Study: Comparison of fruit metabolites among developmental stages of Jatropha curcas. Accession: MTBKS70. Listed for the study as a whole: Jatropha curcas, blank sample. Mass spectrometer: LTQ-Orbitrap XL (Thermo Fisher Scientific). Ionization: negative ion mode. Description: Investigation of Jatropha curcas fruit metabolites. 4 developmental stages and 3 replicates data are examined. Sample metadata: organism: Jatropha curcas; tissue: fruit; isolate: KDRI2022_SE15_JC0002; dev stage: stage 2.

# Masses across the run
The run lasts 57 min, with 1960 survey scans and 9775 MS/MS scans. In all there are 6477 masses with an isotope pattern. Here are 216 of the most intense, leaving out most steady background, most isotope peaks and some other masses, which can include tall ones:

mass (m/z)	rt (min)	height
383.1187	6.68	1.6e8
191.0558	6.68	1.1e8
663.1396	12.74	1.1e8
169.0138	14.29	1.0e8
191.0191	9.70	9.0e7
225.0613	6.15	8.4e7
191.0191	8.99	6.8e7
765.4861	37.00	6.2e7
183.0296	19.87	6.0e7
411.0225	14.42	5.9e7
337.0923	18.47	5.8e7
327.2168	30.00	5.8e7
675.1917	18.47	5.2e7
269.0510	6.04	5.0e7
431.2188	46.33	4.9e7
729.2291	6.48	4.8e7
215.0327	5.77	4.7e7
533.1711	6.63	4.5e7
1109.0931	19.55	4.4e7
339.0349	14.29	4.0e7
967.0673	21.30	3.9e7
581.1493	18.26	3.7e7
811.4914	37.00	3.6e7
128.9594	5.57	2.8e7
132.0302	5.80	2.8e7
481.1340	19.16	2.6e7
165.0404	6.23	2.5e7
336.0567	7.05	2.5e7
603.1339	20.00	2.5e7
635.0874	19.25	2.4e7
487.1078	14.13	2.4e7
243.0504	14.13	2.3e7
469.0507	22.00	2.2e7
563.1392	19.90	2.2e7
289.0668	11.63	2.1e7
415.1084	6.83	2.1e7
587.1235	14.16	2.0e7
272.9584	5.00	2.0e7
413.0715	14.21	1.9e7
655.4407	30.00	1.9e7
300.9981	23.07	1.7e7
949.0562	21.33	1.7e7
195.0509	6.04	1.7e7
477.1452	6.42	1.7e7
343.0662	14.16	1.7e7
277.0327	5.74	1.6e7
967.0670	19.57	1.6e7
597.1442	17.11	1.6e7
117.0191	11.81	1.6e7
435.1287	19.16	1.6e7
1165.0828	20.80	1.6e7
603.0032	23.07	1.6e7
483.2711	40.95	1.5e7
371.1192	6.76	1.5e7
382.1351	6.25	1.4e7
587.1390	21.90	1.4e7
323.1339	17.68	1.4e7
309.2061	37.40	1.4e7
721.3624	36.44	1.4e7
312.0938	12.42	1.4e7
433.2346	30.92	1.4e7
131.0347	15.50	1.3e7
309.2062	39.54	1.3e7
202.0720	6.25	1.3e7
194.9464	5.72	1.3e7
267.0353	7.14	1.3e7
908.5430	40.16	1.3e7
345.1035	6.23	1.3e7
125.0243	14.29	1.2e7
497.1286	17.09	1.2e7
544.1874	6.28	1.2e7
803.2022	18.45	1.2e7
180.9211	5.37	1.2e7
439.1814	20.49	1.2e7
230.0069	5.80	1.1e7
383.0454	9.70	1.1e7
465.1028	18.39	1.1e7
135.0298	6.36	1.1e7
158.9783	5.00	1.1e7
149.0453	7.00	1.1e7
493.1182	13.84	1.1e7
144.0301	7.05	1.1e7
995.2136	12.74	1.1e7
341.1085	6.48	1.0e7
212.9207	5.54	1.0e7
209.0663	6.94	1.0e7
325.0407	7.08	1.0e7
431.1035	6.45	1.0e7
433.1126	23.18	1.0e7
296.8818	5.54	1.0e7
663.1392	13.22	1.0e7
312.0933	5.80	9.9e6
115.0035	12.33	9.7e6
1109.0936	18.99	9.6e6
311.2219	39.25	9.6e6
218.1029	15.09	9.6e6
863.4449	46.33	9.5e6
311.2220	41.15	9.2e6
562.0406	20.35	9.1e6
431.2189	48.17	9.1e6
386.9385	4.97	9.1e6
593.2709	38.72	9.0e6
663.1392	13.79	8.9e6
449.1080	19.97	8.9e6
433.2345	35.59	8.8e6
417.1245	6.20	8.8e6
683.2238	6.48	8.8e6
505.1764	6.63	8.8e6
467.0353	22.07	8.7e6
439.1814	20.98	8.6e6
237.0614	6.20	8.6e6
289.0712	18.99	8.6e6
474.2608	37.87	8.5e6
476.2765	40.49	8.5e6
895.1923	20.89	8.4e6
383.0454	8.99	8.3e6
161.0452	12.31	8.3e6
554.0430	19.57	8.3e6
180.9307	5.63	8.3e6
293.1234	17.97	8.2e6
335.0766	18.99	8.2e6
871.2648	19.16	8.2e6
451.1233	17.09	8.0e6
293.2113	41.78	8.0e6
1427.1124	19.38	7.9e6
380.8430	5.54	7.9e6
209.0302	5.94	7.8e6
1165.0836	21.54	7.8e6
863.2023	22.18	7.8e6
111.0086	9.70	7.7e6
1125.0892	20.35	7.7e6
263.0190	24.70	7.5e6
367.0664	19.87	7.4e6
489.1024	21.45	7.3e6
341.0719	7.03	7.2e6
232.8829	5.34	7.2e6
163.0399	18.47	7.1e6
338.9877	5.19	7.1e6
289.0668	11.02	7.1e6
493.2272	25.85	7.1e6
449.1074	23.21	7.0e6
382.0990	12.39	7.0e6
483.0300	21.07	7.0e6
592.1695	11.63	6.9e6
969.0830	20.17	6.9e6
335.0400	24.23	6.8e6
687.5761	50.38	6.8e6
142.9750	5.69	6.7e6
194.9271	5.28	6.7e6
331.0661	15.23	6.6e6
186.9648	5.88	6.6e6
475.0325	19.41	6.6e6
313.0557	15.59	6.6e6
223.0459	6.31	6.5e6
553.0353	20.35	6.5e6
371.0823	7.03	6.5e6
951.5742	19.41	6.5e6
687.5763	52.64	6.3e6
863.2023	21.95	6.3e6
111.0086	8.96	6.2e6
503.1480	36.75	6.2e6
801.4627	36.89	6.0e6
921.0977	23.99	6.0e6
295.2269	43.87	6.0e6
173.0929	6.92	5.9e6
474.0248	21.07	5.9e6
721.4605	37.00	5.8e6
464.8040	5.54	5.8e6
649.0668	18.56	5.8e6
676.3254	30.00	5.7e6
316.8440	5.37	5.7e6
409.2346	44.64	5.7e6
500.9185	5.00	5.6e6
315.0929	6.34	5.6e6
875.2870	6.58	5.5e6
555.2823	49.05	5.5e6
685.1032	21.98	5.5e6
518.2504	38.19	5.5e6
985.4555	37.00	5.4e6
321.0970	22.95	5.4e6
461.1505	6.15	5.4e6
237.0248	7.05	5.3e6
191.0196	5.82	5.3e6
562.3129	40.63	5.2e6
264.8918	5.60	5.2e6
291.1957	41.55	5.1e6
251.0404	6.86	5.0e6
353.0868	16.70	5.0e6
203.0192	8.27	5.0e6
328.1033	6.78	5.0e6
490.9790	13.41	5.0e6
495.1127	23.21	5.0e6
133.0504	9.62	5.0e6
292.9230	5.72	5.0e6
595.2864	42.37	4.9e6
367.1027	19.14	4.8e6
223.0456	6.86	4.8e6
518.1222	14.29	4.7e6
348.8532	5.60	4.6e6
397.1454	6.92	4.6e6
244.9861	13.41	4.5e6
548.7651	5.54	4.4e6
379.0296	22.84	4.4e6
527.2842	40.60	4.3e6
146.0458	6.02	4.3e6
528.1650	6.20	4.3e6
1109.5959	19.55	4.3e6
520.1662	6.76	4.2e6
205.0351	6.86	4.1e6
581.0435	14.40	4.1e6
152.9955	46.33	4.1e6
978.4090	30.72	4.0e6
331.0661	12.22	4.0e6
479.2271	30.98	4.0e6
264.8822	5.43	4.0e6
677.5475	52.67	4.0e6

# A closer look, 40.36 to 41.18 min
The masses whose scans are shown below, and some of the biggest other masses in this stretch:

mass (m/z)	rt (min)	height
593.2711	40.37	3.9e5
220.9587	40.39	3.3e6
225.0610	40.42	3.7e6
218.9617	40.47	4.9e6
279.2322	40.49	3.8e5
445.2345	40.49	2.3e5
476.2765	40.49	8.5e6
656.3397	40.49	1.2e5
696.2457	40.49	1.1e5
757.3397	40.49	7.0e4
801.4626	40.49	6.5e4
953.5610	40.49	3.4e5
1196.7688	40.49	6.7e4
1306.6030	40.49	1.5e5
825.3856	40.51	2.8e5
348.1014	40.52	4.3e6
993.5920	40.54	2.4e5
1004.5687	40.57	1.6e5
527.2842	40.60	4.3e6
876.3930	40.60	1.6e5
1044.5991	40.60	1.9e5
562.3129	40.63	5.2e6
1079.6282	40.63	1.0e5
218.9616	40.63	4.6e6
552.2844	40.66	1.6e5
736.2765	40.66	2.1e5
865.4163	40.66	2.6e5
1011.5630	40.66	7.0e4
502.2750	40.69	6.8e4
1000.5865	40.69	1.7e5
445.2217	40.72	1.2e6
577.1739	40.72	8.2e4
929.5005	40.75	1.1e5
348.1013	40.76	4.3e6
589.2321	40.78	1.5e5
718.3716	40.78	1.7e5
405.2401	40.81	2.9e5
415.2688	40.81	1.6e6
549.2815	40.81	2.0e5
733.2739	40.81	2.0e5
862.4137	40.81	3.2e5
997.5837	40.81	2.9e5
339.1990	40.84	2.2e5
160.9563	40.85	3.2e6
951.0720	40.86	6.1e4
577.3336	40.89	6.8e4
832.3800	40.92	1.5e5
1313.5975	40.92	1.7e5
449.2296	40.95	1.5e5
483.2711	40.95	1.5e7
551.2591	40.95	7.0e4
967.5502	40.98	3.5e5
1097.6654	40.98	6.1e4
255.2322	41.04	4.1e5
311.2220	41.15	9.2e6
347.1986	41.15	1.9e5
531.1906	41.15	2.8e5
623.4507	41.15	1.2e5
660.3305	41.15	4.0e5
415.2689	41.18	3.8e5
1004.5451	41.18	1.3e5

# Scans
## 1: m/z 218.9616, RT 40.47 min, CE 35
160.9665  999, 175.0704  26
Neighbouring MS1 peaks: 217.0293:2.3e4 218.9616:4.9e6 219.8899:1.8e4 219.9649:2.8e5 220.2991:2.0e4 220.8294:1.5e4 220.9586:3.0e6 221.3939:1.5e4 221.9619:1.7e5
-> The ion is C8H5Cl2O3-. This scan alone may not settle the call. Much of the strong signal is not assigned to this ion.

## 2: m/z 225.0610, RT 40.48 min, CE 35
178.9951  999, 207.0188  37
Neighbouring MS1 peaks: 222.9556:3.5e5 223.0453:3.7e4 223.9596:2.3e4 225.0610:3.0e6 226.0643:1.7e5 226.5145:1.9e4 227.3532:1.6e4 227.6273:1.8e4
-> Ion formula probably C7H13O8-. Much of the strong signal is not assigned to this ion.

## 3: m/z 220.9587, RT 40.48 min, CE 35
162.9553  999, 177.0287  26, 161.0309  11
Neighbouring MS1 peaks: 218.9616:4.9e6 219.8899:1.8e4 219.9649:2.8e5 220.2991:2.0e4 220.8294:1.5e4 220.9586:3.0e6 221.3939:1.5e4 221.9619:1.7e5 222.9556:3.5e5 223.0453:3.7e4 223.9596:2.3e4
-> The ion is C8H5Cl2O3-. What was isolated is the M+2 isotope of that ion.

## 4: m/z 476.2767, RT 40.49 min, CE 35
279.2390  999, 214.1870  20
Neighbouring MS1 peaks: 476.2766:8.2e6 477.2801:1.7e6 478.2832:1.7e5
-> The ion is C23H43NO7P-. This scan alone may not settle the call.

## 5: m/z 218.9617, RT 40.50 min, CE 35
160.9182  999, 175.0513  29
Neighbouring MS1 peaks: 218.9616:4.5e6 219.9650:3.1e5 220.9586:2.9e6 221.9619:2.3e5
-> The ion is C8H5Cl2O3-. This scan alone may not settle the call. Much of the strong signal is not assigned to this ion.

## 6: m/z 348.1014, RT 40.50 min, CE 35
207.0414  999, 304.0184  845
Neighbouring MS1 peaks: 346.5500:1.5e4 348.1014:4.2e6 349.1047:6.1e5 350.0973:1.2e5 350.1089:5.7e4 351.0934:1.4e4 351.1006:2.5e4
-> [M-H]- of C16H19N3O4S; a weak lead is Ampicillin, CC1(C)SC2C(NC(=O)C(N)c3ccccc3)C(=O)N2C1C(=O)O or something close to it. This scan alone may not settle the call. (p = 0.56).
Peaks: 207.0414 C9H7N2O4-

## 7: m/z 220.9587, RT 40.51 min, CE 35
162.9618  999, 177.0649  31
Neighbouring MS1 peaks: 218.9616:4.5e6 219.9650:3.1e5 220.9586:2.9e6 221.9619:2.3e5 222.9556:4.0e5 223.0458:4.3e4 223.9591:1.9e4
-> The ion is C8H5Cl2O3-. What was isolated is the M+2 isotope of that ion.

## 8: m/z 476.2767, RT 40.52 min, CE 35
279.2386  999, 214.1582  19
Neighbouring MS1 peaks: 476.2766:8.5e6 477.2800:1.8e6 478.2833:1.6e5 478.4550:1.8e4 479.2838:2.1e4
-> The ion is C23H43NO7P-. This scan alone may not settle the call.

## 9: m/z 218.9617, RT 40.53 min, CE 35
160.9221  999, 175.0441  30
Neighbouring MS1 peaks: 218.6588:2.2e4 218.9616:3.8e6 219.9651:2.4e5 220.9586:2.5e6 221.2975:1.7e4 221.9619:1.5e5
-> The ion is C8H5Cl2O3-. This scan alone may not settle the call. Much of the strong signal is not assigned to this ion.

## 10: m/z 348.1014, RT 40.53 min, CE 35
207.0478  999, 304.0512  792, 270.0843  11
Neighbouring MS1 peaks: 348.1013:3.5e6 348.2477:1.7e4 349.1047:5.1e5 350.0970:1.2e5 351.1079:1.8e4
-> [M-H]- of C16H19N3O4S; a weak lead is Ampicillin, CC1(C)SC2C(NC(=O)C(N)c3ccccc3)C(=O)N2C1C(=O)O or something close to it. This scan alone may not settle the call. (p = 0.68).
Peaks: 207.0478 C11H11O2S-

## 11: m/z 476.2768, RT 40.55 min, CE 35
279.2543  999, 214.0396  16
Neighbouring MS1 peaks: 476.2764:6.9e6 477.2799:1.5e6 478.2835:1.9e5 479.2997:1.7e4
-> Probably LPE 18:2, C23H44NO7P, as [M-H]-. This scan alone may not settle the call. (p = 0.73)

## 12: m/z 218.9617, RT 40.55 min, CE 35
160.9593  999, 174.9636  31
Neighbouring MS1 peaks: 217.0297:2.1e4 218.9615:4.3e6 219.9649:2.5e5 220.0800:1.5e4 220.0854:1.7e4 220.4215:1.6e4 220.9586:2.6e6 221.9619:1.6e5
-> The ion is C8H5Cl2O3-. Much of the strong signal is not assigned to this ion.

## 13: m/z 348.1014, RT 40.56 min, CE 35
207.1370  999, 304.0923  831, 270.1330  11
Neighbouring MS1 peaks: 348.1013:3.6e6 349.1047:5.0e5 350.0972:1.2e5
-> Ion formula probably C16H18N3O4S-. This scan alone may not settle the call.

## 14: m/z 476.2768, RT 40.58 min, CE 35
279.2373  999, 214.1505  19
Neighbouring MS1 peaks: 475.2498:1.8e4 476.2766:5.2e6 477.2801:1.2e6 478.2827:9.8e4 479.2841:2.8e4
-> The ion is C23H43NO7P-. This scan alone may not settle the call.

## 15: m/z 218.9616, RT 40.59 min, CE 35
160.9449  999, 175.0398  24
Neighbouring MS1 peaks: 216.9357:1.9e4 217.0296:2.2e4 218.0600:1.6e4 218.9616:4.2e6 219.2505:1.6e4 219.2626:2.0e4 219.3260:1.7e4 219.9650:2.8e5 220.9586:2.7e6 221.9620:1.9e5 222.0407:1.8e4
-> Ion formula probably C8H5Cl2O3-. This scan alone may not settle the call. Much of the strong signal is not assigned to this ion.

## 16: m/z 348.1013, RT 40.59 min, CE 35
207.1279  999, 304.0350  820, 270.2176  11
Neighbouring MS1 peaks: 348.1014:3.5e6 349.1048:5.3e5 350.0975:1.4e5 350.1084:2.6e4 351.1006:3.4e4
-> Ion formula probably C16H18N3O4S-. This scan alone may not settle the call.

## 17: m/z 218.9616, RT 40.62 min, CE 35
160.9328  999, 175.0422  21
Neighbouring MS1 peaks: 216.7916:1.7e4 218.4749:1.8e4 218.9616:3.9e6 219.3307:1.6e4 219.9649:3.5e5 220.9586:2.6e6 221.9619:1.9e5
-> Ion formula probably C8H5Cl2O3-. Much of the strong signal is not assigned to this ion.

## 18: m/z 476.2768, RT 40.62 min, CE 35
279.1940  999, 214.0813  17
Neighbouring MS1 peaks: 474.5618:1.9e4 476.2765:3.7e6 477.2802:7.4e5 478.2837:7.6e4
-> Probably LPE 18:2, C23H44NO7P, as [M-H]-. This scan alone may not settle the call. (p = 0.73).
Peaks: 279.1940 C17H27O3-

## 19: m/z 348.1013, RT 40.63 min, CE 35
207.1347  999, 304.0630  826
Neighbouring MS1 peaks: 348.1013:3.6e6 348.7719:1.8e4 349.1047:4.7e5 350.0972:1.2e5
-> Ion formula probably C16H18N3O4S-. This scan alone may not settle the call. Much of the strong signal is not assigned to this ion.

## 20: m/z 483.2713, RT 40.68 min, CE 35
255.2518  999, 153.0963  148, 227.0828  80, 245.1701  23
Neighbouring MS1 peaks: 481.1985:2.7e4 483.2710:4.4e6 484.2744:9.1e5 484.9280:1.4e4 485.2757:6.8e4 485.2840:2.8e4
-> Ion formula probably C22H44O9P-. This scan alone may not settle the call. Much of the strong signal is not assigned to this ion.

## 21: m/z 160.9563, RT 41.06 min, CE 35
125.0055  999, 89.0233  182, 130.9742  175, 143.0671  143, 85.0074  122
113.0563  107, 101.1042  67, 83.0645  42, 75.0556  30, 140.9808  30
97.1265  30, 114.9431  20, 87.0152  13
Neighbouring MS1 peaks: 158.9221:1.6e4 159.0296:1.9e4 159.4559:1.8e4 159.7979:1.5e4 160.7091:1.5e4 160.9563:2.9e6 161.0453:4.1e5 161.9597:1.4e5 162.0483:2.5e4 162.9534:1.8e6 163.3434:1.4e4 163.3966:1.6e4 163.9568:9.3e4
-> The ion is C6H3Cl2O-. May be an in-source fragment. Much of the strong signal is not assigned to this ion.

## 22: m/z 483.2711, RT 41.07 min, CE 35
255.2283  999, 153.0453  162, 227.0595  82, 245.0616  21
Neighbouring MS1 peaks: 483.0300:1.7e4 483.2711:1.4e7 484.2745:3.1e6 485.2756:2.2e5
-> Ion formula probably C22H44O9P-. Much of the strong signal is not assigned to this ion.

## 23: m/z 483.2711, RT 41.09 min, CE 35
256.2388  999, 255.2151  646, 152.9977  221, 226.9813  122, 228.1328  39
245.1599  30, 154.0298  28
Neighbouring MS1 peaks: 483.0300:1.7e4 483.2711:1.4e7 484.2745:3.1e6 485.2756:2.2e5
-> A weak lead: LPG 16:0, C22H45O9P, [M-H]-. This scan alone may not settle the call. (p = 0.65)

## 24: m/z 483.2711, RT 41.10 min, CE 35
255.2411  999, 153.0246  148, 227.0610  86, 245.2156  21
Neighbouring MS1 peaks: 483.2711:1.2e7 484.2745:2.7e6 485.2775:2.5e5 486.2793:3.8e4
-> Ion formula probably C22H44O9P-. This scan alone may not settle the call. Much of the strong signal is not assigned to this ion.

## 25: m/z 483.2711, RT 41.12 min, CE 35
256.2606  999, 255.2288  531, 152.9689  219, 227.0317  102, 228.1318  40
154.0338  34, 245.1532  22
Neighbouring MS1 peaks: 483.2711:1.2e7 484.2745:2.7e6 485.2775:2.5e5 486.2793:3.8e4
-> Ion formula probably C22H44O9P-. Much of the strong signal is not assigned to this ion.

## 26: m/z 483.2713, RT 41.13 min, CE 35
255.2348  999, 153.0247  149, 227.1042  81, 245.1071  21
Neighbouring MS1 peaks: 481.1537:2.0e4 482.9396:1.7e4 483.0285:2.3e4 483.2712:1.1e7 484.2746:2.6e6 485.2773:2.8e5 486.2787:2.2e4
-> Probably LPG 16:0, C22H45O9P, as [M-H]-. (p = 0.72).
Peaks: 227.1042 C8H20O5P-; 255.2348 C16H31O2-

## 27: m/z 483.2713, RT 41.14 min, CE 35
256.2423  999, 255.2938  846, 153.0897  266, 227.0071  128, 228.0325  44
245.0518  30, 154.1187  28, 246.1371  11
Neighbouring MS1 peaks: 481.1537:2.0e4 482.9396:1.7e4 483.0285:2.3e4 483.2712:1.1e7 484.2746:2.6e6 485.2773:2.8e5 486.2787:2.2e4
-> Ion formula probably C22H44O9P-. This scan alone may not settle the call.

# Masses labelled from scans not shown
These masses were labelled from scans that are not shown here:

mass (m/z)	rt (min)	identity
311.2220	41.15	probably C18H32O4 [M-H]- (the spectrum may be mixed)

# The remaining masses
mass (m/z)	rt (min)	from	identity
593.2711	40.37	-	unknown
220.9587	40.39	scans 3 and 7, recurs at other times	perhaps an isotope peak of C8H5Cl2O3- (perhaps background, or a peak's tail)
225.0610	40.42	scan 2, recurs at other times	tentatively C7H13O8- (the spectrum may be mixed) (perhaps background, or a peak's tail)
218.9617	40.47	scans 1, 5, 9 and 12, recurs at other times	probably C8H5Cl2O3- (the spectrum may be mixed) (perhaps background, or a peak's tail)
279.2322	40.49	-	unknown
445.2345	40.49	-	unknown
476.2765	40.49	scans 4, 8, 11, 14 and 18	likely LPE 18:2, C23H44NO7P [M-H]-
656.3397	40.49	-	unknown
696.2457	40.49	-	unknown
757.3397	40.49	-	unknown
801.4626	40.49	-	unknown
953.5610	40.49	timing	probably [2M-H]- of the molecule that gives 476.2765 (likely LPE 18:2)
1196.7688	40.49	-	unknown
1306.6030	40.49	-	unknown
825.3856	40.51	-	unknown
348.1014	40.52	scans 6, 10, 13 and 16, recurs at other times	tentatively Ampicillin or an isomer, C16H19N3O4S [M-H]- (perhaps background, or a peak's tail)
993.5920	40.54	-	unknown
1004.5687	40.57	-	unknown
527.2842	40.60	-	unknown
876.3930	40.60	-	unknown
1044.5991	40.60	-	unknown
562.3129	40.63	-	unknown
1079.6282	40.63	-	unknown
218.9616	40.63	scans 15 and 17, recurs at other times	tentatively C8H5Cl2O3- (the spectrum may be mixed) (perhaps background, or a peak's tail)
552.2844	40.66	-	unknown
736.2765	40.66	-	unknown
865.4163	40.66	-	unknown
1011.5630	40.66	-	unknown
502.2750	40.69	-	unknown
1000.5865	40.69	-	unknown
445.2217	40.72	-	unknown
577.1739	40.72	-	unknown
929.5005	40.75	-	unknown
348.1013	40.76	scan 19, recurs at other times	tentatively C16H18N3O4S- (the spectrum may be mixed) (perhaps background, or a peak's tail)
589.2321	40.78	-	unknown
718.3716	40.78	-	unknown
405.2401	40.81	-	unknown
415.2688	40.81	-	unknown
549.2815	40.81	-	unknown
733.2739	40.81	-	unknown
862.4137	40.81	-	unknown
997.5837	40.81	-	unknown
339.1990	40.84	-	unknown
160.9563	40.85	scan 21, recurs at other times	probably C6H3Cl2O- (the spectrum may be mixed) (perhaps background, or a peak's tail)
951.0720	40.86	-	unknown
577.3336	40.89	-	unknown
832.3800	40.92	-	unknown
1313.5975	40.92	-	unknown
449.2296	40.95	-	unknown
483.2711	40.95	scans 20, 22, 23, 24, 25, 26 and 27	likely LPG 16:0, C22H45O9P [M-H]-
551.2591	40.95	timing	probably [M-H+HCOONa]- of the molecule that gives 483.2711 (likely LPG 16:0)
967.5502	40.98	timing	probably [2M-H]- of the molecule that gives 483.2711 (likely LPG 16:0)
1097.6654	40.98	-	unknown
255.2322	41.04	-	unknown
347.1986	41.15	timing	probably [M+Cl]- of the molecule that gives 311.2220 (C18H32O4)
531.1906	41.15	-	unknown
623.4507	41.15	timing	probably [2M-H]- of the molecule that gives 311.2220 (C18H32O4)
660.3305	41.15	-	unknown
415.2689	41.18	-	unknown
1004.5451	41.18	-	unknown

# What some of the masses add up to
- At 40.49 min, 2 masses probably come from one molecule, likely LPE 18:2 (C23H44NO7P): 476.2765 [M-H]- and 953.5610 [2M-H]-.
- At 40.95 min, 3 masses probably come from one molecule, likely LPG 16:0 (C22H45O9P): 483.2711 [M-H]-, 551.2591 [M-H+HCOONa]- and 967.5502 [2M-H]-.
- At 41.15 min, 3 masses probably come from one molecule, C18H32O4: 311.2220 [M-H]-, 347.1986 [M+Cl]- and 623.4507 [2M-H]-.